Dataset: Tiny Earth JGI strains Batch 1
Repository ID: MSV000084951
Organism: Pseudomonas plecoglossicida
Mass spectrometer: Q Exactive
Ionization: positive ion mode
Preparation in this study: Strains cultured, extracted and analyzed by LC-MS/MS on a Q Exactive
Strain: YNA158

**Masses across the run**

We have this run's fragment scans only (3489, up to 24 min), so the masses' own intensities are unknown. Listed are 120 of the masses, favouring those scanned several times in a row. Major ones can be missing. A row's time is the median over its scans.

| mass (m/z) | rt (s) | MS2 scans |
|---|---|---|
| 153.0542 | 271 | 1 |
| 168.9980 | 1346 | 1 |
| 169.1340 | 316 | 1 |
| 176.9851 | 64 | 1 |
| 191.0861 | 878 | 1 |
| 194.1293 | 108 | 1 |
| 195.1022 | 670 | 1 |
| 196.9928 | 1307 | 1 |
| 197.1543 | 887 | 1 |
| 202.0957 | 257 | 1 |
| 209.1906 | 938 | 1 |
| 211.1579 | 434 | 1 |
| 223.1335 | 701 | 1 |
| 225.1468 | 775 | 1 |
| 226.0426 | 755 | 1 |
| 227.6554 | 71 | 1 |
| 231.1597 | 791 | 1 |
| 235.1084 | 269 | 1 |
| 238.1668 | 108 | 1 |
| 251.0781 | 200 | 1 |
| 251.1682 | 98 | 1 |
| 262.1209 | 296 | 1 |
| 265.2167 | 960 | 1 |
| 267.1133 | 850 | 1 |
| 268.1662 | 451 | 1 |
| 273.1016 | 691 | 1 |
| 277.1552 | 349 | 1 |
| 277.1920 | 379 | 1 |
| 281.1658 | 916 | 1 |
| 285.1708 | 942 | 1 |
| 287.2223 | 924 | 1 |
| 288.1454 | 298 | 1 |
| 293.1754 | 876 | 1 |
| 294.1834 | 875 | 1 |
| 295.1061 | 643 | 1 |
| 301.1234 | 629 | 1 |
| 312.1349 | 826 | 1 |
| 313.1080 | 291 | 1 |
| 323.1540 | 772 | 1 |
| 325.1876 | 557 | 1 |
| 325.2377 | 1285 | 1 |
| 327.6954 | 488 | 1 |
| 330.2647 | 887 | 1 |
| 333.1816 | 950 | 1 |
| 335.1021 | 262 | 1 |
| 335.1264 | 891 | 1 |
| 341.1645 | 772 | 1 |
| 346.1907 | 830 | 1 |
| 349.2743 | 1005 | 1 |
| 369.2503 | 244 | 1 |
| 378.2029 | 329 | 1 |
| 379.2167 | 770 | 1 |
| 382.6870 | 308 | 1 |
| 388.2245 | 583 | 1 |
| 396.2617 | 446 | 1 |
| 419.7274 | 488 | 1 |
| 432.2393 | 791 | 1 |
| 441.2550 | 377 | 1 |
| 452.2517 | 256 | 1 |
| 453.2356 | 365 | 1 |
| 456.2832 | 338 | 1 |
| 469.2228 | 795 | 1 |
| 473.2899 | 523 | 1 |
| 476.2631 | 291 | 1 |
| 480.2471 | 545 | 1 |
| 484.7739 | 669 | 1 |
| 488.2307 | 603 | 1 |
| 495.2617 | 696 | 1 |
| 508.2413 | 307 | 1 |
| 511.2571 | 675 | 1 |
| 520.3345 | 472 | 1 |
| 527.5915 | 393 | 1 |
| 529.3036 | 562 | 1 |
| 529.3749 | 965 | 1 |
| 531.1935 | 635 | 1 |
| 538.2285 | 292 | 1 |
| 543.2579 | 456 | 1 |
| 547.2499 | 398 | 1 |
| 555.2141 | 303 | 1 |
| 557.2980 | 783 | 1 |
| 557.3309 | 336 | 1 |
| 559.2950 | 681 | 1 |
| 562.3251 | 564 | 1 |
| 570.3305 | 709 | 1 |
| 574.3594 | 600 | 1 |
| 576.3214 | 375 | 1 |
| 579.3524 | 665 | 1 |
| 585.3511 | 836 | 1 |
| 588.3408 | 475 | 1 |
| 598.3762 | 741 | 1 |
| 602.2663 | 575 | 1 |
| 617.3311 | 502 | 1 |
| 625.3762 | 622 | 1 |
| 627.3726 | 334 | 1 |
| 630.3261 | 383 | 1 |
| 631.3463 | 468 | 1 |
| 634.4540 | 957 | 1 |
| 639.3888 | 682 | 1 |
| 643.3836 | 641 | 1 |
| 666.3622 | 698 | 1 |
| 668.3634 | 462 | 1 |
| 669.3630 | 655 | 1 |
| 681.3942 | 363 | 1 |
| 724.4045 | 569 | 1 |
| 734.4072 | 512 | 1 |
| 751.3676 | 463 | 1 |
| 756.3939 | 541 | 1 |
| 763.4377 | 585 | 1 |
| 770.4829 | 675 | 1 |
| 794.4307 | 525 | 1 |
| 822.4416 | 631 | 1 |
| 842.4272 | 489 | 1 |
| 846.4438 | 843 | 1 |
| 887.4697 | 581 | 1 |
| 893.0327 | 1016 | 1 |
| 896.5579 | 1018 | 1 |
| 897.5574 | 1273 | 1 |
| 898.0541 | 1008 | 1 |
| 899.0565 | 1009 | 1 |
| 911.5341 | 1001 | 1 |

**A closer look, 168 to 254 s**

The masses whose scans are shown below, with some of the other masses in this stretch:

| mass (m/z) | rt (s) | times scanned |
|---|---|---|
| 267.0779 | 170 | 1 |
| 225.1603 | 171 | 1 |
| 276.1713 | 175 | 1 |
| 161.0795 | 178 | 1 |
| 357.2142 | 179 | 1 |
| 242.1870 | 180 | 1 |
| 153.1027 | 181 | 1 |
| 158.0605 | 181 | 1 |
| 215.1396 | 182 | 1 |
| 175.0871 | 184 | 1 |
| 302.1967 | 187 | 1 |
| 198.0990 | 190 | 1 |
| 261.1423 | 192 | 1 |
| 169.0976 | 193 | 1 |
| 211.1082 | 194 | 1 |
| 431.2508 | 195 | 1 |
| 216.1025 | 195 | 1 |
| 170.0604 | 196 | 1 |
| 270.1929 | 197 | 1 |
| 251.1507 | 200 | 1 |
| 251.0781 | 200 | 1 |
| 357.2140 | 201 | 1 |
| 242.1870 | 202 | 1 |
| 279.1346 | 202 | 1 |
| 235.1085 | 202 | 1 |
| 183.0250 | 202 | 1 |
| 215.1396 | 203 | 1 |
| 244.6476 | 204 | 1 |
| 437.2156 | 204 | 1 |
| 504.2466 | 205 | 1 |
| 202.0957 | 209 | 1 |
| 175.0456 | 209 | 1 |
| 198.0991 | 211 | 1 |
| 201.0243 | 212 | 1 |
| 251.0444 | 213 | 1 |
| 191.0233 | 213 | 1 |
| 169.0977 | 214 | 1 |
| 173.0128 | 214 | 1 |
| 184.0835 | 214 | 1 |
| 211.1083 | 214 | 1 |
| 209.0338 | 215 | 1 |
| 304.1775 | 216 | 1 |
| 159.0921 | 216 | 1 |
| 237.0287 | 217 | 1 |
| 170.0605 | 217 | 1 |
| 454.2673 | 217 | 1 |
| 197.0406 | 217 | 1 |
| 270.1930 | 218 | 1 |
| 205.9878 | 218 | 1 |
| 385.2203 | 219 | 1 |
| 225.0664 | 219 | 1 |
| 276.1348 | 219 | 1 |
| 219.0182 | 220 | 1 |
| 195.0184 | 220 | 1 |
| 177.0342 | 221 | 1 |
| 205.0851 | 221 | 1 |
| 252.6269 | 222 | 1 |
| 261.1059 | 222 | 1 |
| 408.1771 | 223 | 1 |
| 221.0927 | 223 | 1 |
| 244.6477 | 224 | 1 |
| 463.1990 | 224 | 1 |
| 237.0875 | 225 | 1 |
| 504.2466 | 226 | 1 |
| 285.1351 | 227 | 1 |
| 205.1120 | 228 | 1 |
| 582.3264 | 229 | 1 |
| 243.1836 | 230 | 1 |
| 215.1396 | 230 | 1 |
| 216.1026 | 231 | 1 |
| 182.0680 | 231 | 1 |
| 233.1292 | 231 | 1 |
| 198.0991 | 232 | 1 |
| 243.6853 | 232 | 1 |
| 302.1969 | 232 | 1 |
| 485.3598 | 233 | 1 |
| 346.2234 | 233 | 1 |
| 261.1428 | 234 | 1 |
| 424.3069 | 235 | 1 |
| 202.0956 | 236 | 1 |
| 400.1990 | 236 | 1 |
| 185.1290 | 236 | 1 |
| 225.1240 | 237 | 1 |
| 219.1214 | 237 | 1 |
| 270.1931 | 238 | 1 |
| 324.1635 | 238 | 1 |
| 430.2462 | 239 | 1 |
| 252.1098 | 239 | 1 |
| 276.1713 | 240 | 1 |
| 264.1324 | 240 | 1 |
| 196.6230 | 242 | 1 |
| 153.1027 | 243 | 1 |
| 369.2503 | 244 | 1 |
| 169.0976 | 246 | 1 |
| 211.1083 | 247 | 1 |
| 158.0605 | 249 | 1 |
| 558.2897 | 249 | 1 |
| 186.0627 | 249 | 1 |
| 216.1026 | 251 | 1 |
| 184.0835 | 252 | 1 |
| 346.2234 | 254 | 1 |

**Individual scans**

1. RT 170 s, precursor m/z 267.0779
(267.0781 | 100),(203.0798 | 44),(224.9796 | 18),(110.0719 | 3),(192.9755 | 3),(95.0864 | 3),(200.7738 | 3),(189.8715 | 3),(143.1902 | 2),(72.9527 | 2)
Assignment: Likely formula C10H16N2O3S ([M+Na]+, ion C10H16N2NaO3S+). Likely class: Carboxylic acids and derivatives. Another ion of the same compound would help confirm this.
Peaks:
m/z 267.0781 C10H16N2NaO3S+ (precursor)
m/z 203.0798 C9H12N2NaO2+
m/z 95.0864 C7H11+

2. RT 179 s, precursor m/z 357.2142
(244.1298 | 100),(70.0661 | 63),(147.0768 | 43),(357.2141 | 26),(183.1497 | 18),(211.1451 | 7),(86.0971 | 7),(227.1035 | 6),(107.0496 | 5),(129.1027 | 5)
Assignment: Tentatively Ile-Pro-Gln, CCC(C)C(N)C(=O)N1CCCC1C(=O)NC(CCC(N)=O)C(=O)O or a related isomer (C16H28N4O5, [M+H]+).
Possible structures for C16H28N4O5 [M+H]+ (probability):
38% Ile-Pro-Gln, CCC(C)C(N)C(=O)N1CCCC1C(=O)NC(CCC(N)=O)C(=O)O
20% Leu-Pro-Gln, CC(C)CC(N)C(=O)N1CCCC1C(=O)NC(CCC(N)=O)C(=O)O
42% none of these
Peaks:
m/z 357.2141 C16H29N4O5+ (precursor)
m/z 244.1298 C10H18N3O4+
m/z 227.1035 C10H15N2O4+
m/z 211.1451 C11H19N2O2+
m/z 183.1497 C10H19N2O+
m/z 147.0768 C5H11N2O3+
m/z 129.1027 C6H13N2O+
m/z 107.0496 C7H7O+
m/z 86.0971 C5H12N+
m/z 70.0661 C4H8N+

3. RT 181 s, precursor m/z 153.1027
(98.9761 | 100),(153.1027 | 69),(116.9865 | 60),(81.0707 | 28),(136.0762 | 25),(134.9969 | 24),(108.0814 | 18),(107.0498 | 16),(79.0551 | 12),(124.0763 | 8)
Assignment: Likely formula C8H12N2O ([M+H]+, ion C8H13N2O+). Some main peaks are unassigned, so the spectrum may be mixed.

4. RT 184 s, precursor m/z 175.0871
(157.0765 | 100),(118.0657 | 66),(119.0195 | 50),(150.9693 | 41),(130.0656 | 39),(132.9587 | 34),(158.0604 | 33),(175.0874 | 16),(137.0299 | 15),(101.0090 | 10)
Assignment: The ion is C10H11N2O+. May be an in-source fragment.
Peaks:
m/z 175.0874 C10H11N2O+ (precursor)
m/z 158.0604 C10H8NO+
m/z 157.0765 C10H9N2+
m/z 130.0656 C9H8N+
m/z 118.0657 C8H8N+

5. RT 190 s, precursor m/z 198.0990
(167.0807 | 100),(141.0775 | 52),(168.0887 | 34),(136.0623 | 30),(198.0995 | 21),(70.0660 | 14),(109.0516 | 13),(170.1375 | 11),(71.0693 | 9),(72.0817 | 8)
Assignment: Likely formula C7H11N5O2 ([M+H]+, ion C7H12N5O2+).
Peaks:
m/z 198.0995 C7H12N5O2+ (precursor)
m/z 168.0887 C6H10N5O+
m/z 167.0807 C6H9N5O+•
m/z 141.0775 C5H9N4O+
m/z 136.0623 C5H6N5+
m/z 109.0516 C4H5N4+
m/z 72.0817 C4H10N+
m/z 70.0660 C4H8N+

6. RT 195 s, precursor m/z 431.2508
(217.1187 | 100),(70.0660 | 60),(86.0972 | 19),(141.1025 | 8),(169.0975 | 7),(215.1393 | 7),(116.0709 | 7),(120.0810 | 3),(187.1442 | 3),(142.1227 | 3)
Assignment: Likely formula C19H34N4O7 ([M+H]+, ion C19H35N4O7+). Likely class: Polypeptides.
Possible structures for C19H34N4O7 [M+H]+ (probability):
20% CCC(C)C(N)C(=O)NC(C(=O)N1CCCC1C(=O)NC(C(=O)O)C(C)O)C(C)O (in silico)
80% none of these
Peaks:
m/z 217.1187 C9H17N2O4+
m/z 215.1393 C10H19N2O3+
m/z 169.0975 C8H13N2O2+
m/z 141.1025 C7H13N2O+
m/z 116.0709 C5H10NO2+
m/z 86.0972 C5H12N+
m/z 70.0660 C4H8N+

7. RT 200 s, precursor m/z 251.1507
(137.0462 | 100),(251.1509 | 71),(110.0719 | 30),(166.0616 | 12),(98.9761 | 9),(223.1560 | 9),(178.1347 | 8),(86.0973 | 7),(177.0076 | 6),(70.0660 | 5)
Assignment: Likely formula C12H18N4O2 ([M+H]+, ion C12H19N4O2+).
Possible structures for C12H18N4O2 [M+H]+ (probability):
20% Cyclo(histidyl-leucyl), CC(C)CC1NC(=O)C(Cc2cnc[nH]2)NC1=O
80% none of these
Peaks:
m/z 251.1509 C12H19N4O2+ (precursor)
m/z 223.1560 C11H19N4O+
m/z 178.1347 C10H16N3+
m/z 166.0616 C7H8N3O2+
m/z 137.0462 C5H5N4O+
m/z 110.0719 C5H8N3+
m/z 86.0973 C5H12N+
m/z 70.0660 C4H8N+

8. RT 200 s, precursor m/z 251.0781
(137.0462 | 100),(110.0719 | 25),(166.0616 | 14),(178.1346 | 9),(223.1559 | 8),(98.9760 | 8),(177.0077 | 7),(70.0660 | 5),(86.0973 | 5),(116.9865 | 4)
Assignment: Likely formula C10H10N4O4 ([M+H]+, ion C10H11N4O4+).
Possible structures (probability):
10% Inosine, O=c1nc[nH]c2c1ncn2C1OC(CO)C(O)C1O as [M+H-H2O]+
6% O=c1[nH]cnc2c1ncn2C1C=C(O)C(CO)O1 as [M+H]+ (in silico)
6% O=c1[nH]cnc2c1ncn2C1OC(CO)C2OC21 as [M+H]+
4% OCC1C=C(O)C(n2cnc3c(O)ncnc32)O1 as [M+H]+ (in silico)
74% none of these
Peaks:
m/z 166.0616 C7H8N3O2+
m/z 137.0462 C5H5N4O+
m/z 110.0719 C5H8N3+
m/z 70.0660 C4H8N+

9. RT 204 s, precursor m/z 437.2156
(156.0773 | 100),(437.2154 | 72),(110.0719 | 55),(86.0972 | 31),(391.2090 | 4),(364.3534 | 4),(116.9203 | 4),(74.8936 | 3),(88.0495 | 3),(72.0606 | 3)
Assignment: The ion is C19H29N6O6+.
Peaks:
m/z 437.2154 C19H29N6O6+ (precursor)
m/z 156.0773 C6H10N3O2+
m/z 110.0719 C5H8N3+
m/z 86.0972 C5H12N+

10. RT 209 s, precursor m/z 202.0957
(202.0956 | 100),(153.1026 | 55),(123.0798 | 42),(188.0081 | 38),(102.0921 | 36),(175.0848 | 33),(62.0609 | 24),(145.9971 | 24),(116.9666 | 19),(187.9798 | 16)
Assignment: Mass differences fit HCN to 175.0848. Low-mass fragments fit 153.1026 C8H13N2O+. No formula scored well. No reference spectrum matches.

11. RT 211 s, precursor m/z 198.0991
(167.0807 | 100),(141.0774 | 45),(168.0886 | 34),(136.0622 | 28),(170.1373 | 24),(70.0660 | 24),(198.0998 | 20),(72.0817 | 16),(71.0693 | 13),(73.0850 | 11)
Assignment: Likely formula C7H11N5O2 ([M+H]+, ion C7H12N5O2+).
Peaks:
m/z 198.0998 C7H12N5O2+ (precursor)
m/z 168.0886 C6H10N5O+
m/z 167.0807 C6H9N5O+•
m/z 141.0774 C5H9N4O+
m/z 136.0622 C5H6N5+
m/z 72.0817 C4H10N+
m/z 70.0660 C4H8N+

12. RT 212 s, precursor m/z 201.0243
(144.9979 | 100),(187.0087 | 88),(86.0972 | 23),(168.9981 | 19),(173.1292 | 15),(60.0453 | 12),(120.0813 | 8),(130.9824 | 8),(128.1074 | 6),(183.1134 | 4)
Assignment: Mass differences fit CH4O to 168.9981. No formula scored well. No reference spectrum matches.

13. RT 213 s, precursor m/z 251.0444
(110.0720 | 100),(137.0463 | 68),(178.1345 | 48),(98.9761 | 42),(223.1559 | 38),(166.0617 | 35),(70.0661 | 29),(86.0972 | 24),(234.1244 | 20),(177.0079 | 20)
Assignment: Low-mass fragments fit 137.0463 C5H5N4O+, 110.0720 C5H8N3+, 86.0972 C5H12N+. Commonly read as 110.0720 (histidine immonium), 86.0972 (leucine or isoleucine immonium), though other structures fit. No formula scored well. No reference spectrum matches.

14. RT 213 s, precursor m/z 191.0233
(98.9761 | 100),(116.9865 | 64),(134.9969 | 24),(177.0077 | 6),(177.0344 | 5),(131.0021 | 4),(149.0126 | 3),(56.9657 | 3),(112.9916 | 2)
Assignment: Probably not a sample metabolite as such: calcium adduct ion, CaC5H11O5+.

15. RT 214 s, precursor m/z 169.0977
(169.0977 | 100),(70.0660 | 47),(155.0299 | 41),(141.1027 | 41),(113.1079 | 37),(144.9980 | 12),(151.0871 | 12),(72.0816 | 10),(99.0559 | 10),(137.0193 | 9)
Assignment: Likely formula C8H12N2O2 ([M+H]+, ion C8H13N2O2+).
Possible structures for C8H12N2O2 [M+H]+ (probability):
28% Cyclo(-Ala-Pro), CC1N=C(O)C2CCCN2C1=O
72% none of these
Peaks:
m/z 169.0977 C8H13N2O2+ (precursor)
m/z 151.0871 C8H11N2O+
m/z 141.1027 C7H13N2O+
m/z 113.1079 C6H13N2+
m/z 99.0559 C4H7N2O+
m/z 72.0816 C4H10N+
m/z 70.0660 C4H8N+

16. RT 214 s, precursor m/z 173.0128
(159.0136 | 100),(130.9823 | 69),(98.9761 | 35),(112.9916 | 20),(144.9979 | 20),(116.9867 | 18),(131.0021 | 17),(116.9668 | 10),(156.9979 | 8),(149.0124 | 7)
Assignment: Mass differences fit C2H2O to 131.0021, C2H4O2 to 112.9916. No formula scored well. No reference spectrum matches.

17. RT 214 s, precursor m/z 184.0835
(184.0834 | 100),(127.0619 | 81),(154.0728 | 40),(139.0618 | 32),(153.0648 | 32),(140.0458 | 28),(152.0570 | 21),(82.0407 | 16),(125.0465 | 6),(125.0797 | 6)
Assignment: Likely formula C6H9N5O2 ([M+H]+, ion C6H10N5O2+).
Peaks:
m/z 184.0834 C6H10N5O2+ (precursor)
m/z 154.0728 C5H8N5O+
m/z 153.0648 C5H7N5O+•
m/z 152.0570 C5H6N5O+
m/z 140.0458 C5H6N3O2+
m/z 139.0618 C5H7N4O+
m/z 127.0619 C4H7N4O+
m/z 125.0465 C4H5N4O+
m/z 82.0407 C3H4N3+

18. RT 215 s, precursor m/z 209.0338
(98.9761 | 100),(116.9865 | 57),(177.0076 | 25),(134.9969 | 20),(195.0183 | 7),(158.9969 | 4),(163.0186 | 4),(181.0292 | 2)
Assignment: Probably not a sample metabolite as such: calcium adduct ion, CaC5H13O6+.

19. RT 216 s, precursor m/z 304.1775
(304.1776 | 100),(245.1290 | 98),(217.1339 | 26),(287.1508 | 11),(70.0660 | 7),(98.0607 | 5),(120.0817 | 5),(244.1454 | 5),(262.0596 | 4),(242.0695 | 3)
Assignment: Likely N=C(N)NCCCC1NC(=O)C(Cc2ccccc2)NC1=O or a close isomer (C15H21N5O2, [M+H]+).
Peaks:
m/z 304.1776 C15H22N5O2+ (precursor)
m/z 287.1508 C15H19N4O2+
m/z 245.1290 C14H17N2O2+
m/z 244.1454 C14H18N3O+
m/z 217.1339 C13H17N2O+
m/z 120.0817 C8H10N+
m/z 98.0607 C5H8NO+
m/z 70.0660 C4H8N+

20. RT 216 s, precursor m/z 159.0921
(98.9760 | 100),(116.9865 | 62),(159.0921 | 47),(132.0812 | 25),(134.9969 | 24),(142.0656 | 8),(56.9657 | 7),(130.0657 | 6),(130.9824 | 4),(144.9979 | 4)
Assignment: Best ion formula, uncertain: C10H11N2+. Some main peaks are unassigned, so the spectrum may be mixed.

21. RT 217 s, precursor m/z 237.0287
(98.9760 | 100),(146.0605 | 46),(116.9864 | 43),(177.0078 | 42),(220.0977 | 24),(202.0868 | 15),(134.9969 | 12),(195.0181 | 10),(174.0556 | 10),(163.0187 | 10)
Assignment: Probably not a sample metabolite as such: calcium adduct ion, CaC7H12NO4Na+.

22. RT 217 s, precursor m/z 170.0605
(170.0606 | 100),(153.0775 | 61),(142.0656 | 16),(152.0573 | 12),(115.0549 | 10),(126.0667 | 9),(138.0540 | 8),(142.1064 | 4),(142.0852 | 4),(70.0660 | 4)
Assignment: The ion is C11H8NO+. This scan alone may not settle the call.

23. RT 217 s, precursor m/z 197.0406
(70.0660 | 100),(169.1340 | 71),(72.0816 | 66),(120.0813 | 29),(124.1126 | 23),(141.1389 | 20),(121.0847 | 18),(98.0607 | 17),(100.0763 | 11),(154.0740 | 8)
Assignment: Likely inorganic or metal-containing ion. This scan alone may not settle the call.

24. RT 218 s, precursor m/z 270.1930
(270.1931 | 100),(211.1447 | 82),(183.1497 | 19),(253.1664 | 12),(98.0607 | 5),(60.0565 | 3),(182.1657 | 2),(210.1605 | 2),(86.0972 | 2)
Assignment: Tentatively cyclo(L-Leu-Arg), CC(C)CC1NC(=O)C(CCCNC(=N)N)NC1=O or a related isomer (C12H23N5O2, [M+H]+). Likely class: Carboxylic acids and derivatives.
Possible structures for C12H23N5O2 [M+H]+ (probability):
43% cyclo(L-Leu-Arg), CC(C)CC1NC(=O)C(CCCNC(=N)N)NC1=O
7% CCC(C)C1NC(=O)C(CCCNC(=N)N)NC1=O (in silico)
50% none of these
Peaks:
m/z 270.1931 C12H24N5O2+ (precursor)
m/z 253.1664 C12H21N4O2+
m/z 211.1447 C11H19N2O2+
m/z 183.1497 C10H19N2O+
m/z 98.0607 C5H8NO+

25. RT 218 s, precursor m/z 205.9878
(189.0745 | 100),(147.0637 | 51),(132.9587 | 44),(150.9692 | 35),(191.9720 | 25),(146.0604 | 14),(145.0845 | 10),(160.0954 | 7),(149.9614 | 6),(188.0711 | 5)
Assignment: Probably not a sample metabolite as such: iron adduct ion, FeC5H10O5+.

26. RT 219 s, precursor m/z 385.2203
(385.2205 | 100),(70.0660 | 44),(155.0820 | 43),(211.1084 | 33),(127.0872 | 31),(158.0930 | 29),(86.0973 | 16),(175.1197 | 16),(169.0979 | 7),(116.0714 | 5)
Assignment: Best ion formula, uncertain: C16H29N6O5+.
Peaks:
m/z 385.2205 C16H29N6O5+ (precursor)
m/z 211.1084 C10H15N2O3+
m/z 175.1197 C6H15N4O2+
m/z 169.0979 C8H13N2O2+
m/z 158.0930 C6H12N3O2+
m/z 155.0820 C7H11N2O2+
m/z 127.0872 C6H11N2O+
m/z 116.0714 C5H10NO2+
m/z 86.0973 C5H12N+
m/z 70.0660 C4H8N+

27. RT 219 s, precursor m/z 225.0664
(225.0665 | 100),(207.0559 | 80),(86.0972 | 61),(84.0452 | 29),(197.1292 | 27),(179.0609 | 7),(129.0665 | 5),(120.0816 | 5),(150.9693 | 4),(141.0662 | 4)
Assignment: phenazine-1-carboxylic acid, O=C(O)c1cccc2nc3ccccc3nc12; C13H8N2O2, [M+H]+. No standard was run.

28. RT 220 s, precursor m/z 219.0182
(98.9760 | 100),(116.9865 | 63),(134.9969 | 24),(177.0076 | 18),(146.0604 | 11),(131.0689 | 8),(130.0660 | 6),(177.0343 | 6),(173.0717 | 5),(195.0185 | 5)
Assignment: Mass differences fit C2H2O to 177.0076. Ranked ion formulas (unconfirmed): C4H13O6P2+, score 0.18. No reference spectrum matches.

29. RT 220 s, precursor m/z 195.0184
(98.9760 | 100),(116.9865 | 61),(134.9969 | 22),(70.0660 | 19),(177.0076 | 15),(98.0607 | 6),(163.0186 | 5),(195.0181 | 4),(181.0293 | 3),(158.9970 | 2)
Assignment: Probably not a sample metabolite as such: calcium adduct ion, CaC4H11O6+.

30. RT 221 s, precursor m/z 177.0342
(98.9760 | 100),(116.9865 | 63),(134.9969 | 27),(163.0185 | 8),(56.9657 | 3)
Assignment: Probably not a sample metabolite as such: calcium adduct ion, CaC7H9N2O+.

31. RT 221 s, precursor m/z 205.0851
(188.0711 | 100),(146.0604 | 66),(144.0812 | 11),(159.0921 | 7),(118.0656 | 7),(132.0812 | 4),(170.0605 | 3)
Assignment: Low-mass fragments fit 159.0921 C10H11N2+, 144.0812 C10H10N+. No formula scored well. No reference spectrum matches.

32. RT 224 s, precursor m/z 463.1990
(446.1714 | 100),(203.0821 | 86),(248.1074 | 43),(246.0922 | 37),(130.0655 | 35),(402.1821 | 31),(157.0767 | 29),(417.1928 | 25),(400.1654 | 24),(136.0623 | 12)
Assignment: The ion is C25H27N4O5+.
Peaks:
m/z 446.1714 C25H24N3O5+
m/z 417.1928 C24H25N4O3+
m/z 402.1821 C24H24N3O3+
m/z 248.1074 C17H14NO+
m/z 246.0922 C17H12NO+
m/z 203.0821 C11H11N2O2+
m/z 157.0767 C10H9N2+
m/z 130.0655 C9H8N+

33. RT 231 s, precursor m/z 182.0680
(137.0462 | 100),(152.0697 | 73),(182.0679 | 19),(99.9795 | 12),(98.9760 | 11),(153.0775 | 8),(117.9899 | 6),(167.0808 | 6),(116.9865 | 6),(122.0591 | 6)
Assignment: Best ion formula, uncertain: C6H8N5O2+.
Peaks:
m/z 182.0679 C6H8N5O2+ (precursor)
m/z 137.0462 C5H5N4O+

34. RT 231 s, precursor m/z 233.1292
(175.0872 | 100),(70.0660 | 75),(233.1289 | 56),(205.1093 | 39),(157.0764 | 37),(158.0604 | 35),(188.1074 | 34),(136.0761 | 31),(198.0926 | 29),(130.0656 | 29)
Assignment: The ion is C13H17N2O2+.
Peaks:
m/z 233.1289 C13H17N2O2+ (precursor)
m/z 198.0926 C13H12NO+
m/z 188.1074 C12H14NO+
m/z 175.0872 C10H11N2O+
m/z 158.0604 C10H8NO+
m/z 157.0764 C10H9N2+
m/z 136.0761 C8H10NO+
m/z 130.0656 C9H8N+
m/z 70.0660 C4H8N+

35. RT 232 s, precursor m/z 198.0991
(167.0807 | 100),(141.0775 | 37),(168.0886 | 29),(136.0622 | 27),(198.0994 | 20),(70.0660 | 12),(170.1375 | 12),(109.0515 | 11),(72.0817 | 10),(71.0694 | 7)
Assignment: Likely formula C7H11N5O2 ([M+H]+, ion C7H12N5O2+).
Peaks:
m/z 198.0994 C7H12N5O2+ (precursor)
m/z 168.0886 C6H10N5O+
m/z 167.0807 C6H9N5O+•
m/z 141.0775 C5H9N4O+
m/z 136.0622 C5H6N5+
m/z 109.0515 C4H5N4+
m/z 72.0817 C4H10N+
m/z 70.0660 C4H8N+

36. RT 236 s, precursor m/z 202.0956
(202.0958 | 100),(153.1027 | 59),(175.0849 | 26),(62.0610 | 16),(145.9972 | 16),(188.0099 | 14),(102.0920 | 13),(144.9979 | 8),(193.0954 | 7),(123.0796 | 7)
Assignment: Mass differences fit HCN to 175.0849. Low-mass fragments fit 153.1027 C8H13N2O+. No formula scored well. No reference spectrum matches.

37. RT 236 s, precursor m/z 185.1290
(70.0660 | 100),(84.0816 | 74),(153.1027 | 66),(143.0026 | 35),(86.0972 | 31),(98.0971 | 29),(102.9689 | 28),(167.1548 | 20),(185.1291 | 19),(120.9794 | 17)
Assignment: The ion is C9H17N2O2+.
Peaks:
m/z 185.1291 C9H17N2O2+ (precursor)
m/z 153.1027 C8H13N2O+
m/z 98.0971 C6H12N+
m/z 86.0972 C5H12N+
m/z 84.0816 C5H10N+
m/z 70.0660 C4H8N+

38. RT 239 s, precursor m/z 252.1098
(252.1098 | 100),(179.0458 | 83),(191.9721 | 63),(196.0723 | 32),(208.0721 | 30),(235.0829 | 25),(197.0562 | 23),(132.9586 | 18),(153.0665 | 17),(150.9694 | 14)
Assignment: The ion is C10H14N5O3+.
Peaks:
m/z 252.1098 C10H14N5O3+ (precursor)
m/z 235.0829 C10H11N4O3+
m/z 208.0721 C9H10N3O3+
m/z 196.0723 C8H10N3O3+
m/z 179.0458 C8H7N2O3+
m/z 153.0665 C7H9N2O2+

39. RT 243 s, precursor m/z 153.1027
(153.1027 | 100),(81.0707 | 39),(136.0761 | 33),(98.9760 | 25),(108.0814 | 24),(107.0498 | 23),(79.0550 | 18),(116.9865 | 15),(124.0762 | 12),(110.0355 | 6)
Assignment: The ion is C8H13N2O+. May be an in-source fragment.
Peaks:
m/z 153.1027 C8H13N2O+ (precursor)
m/z 136.0761 C8H10NO+
m/z 124.0762 C7H10NO+
m/z 108.0814 C7H10N+
m/z 107.0498 C7H7O+
m/z 81.0707 C6H9+
m/z 79.0550 C6H7+

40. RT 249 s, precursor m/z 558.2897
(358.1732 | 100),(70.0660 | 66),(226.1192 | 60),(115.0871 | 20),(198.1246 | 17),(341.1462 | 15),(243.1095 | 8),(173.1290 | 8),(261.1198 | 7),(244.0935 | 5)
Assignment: Likely formula C23H39N7O9 ([M+H]+, ion C23H40N7O9+).
Possible structures for C23H39N7O9 [M+H]+ (probability):
6% CC(C)CC(NC(=O)C(N)CO)C(=O)N1CCCC1C(=O)NC(CCC(N)=O)C(=O)NC(CC(N)=O)C(=O)O
6% CCC(C)C(NC(=O)C(N)CO)C(=O)N1CCCC1C(=O)NC(CCC(N)=O)C(=O)NC(CC(N)=O)C(=O)O (in silico)
88% none of these
Peaks:
m/z 358.1732 C14H24N5O6+
m/z 341.1462 C14H21N4O6+
m/z 261.1198 C9H17N4O5+
m/z 244.0935 C9H14N3O5+
m/z 243.1095 C9H15N4O4+
m/z 226.1192 C10H16N3O3+
m/z 198.1246 C9H16N3O2+
m/z 173.1290 C8H17N2O2+
m/z 115.0871 C5H11N2O+
m/z 70.0660 C4H8N+

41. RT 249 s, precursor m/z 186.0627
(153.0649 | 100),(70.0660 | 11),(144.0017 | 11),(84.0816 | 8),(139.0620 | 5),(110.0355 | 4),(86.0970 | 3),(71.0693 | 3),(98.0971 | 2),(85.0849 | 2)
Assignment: No formula scored well. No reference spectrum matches.

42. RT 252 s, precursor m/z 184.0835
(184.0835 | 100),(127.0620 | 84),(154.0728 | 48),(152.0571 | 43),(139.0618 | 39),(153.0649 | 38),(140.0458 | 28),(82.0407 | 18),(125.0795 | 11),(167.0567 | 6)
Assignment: Likely formula C6H9N5O2 ([M+H]+, ion C6H10N5O2+).
Peaks:
m/z 184.0835 C6H10N5O2+ (precursor)
m/z 167.0567 C6H7N4O2+
m/z 154.0728 C5H8N5O+
m/z 153.0649 C5H7N5O+•
m/z 152.0571 C5H6N5O+
m/z 140.0458 C5H6N3O2+
m/z 139.0618 C5H7N4O+
m/z 127.0620 C4H7N4O+
m/z 82.0407 C3H4N3+

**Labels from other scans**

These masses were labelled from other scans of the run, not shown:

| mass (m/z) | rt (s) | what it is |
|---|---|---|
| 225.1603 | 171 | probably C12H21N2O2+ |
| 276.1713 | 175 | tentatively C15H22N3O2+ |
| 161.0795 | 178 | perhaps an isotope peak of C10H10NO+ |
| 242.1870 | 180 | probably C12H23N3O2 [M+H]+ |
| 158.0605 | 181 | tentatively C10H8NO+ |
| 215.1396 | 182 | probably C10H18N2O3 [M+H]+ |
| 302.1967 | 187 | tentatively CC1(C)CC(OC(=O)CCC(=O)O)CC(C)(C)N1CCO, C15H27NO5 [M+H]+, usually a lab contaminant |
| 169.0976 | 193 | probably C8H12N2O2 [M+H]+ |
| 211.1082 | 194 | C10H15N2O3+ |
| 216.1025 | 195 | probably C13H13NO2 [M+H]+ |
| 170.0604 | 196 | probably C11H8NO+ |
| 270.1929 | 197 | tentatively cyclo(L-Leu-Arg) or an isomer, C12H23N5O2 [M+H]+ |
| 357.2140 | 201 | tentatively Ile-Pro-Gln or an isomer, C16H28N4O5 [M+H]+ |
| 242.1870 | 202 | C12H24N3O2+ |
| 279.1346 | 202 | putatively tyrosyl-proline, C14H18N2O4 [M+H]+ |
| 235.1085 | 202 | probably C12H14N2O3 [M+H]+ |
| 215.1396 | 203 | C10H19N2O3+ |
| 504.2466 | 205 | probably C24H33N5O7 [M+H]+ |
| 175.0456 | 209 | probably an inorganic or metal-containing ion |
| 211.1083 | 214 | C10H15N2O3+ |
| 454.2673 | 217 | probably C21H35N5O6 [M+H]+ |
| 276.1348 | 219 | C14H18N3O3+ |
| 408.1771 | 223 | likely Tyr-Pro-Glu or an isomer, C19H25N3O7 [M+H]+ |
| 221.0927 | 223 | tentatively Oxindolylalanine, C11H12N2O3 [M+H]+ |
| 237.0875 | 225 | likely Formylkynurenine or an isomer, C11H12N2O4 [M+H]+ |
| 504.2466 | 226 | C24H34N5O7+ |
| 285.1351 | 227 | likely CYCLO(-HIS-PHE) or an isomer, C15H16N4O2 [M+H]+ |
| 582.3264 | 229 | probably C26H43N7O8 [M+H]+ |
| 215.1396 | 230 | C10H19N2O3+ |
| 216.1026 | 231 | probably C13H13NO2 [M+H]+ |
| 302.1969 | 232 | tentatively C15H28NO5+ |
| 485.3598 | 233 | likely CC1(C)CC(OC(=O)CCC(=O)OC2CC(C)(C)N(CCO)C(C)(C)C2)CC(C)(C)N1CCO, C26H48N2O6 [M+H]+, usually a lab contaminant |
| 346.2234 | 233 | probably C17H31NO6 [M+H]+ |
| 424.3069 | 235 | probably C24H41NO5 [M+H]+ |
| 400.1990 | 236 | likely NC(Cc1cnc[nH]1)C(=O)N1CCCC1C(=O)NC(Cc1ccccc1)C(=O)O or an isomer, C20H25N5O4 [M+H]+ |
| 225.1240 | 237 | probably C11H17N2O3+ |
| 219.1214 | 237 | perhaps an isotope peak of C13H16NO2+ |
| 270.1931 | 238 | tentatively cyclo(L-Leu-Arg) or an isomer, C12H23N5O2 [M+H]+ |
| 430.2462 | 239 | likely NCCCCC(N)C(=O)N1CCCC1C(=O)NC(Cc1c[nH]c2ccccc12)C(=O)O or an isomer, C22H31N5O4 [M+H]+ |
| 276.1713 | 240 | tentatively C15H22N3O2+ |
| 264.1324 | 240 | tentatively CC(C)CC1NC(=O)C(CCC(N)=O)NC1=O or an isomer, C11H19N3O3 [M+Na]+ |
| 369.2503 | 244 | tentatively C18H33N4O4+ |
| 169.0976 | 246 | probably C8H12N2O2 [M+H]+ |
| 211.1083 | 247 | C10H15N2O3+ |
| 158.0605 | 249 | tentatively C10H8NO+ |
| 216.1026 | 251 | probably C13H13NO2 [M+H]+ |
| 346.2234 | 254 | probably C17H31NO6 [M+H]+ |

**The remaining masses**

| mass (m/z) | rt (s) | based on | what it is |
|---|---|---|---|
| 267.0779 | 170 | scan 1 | probably C10H16N2O3S [M+Na]+ |
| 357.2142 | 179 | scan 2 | tentatively Ile-Pro-Gln or an isomer, C16H28N4O5 [M+H]+ |
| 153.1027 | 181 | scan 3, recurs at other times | probably C8H12N2O [M+H]+ (the spectrum may be mixed) (perhaps background, or a peak's tail) |
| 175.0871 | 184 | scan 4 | probably C10H11N2O+ |
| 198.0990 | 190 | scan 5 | probably C7H11N5O2 [M+H]+ |
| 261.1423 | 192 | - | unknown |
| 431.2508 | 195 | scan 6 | probably C19H34N4O7 [M+H]+ |
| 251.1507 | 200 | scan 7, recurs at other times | probably C12H18N4O2 [M+H]+ (perhaps background, or a peak's tail) |
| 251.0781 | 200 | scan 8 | probably C10H10N4O4 [M+H]+ |
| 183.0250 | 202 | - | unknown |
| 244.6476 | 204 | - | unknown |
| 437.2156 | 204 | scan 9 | C19H29N6O6+ |
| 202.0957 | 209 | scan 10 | unknown |
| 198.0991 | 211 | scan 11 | probably C7H11N5O2 [M+H]+ |
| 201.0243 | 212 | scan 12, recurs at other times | unknown (perhaps background, or a peak's tail) |
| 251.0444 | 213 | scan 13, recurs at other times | unknown (perhaps background, or a peak's tail) |
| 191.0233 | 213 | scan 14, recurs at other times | probably a calcium adduct ion (perhaps background, or a peak's tail) |
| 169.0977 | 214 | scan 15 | probably C8H12N2O2 [M+H]+ |
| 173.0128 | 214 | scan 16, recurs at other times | unknown (perhaps background, or a peak's tail) |
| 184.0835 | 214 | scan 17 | probably C6H9N5O2 [M+H]+ |
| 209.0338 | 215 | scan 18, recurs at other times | probably a calcium adduct ion (perhaps background, or a peak's tail) |
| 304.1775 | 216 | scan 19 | likely N=C(N)NCCCC1NC(=O)C(Cc2ccccc2)NC1=O or an isomer, C15H21N5O2 [M+H]+ |
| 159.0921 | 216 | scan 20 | tentatively C10H11N2+ (the spectrum may be mixed) |
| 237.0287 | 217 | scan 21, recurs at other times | probably a calcium adduct ion (perhaps background, or a peak's tail) |
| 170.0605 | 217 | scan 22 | probably C11H8NO+ |
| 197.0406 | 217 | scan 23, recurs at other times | probably an inorganic or metal-containing ion (perhaps background, or a peak's tail) |
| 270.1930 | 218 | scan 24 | tentatively cyclo(L-Leu-Arg) or an isomer, C12H23N5O2 [M+H]+ |
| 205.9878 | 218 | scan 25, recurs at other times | probably an iron adduct ion (perhaps background, or a peak's tail) |
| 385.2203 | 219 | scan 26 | tentatively C16H29N6O5+ |
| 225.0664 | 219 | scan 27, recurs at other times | likely phenazine-1-carboxylic acid, C13H8N2O2 [M+H]+ (perhaps background, or a peak's tail) |
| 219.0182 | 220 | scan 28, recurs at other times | unknown (perhaps background, or a peak's tail) |
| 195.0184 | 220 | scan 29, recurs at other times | probably a calcium adduct ion (perhaps background, or a peak's tail) |
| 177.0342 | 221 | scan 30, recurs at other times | probably a calcium adduct ion (perhaps background, or a peak's tail) |
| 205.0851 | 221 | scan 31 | unknown |
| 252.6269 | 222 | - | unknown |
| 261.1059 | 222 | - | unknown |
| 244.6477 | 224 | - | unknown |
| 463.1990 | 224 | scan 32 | C25H27N4O5+ |
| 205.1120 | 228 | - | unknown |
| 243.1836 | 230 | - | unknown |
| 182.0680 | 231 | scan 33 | tentatively C6H8N5O2+ |
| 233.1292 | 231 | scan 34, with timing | probably [M+NH4]+ of the molecule that gives 216.1026 (C13H13NO2) |
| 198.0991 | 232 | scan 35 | probably C7H11N5O2 [M+H]+ |
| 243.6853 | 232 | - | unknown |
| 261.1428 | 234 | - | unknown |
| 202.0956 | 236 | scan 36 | unknown |
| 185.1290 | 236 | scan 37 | C9H17N2O2+ |
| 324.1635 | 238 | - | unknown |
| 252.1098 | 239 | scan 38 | C10H14N5O3+ |
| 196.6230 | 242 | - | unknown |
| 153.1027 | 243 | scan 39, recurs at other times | C8H13N2O+ (perhaps background, or a peak's tail) |
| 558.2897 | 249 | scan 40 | probably C23H39N7O9 [M+H]+ |
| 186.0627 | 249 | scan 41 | unknown |
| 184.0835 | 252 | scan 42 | probably C6H9N5O2 [M+H]+ |

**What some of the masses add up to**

- At 231 s, 2 masses probably come from one molecule, C13H13NO2: 216.1026 [M+H]+ and 233.1292 [M+NH4]+.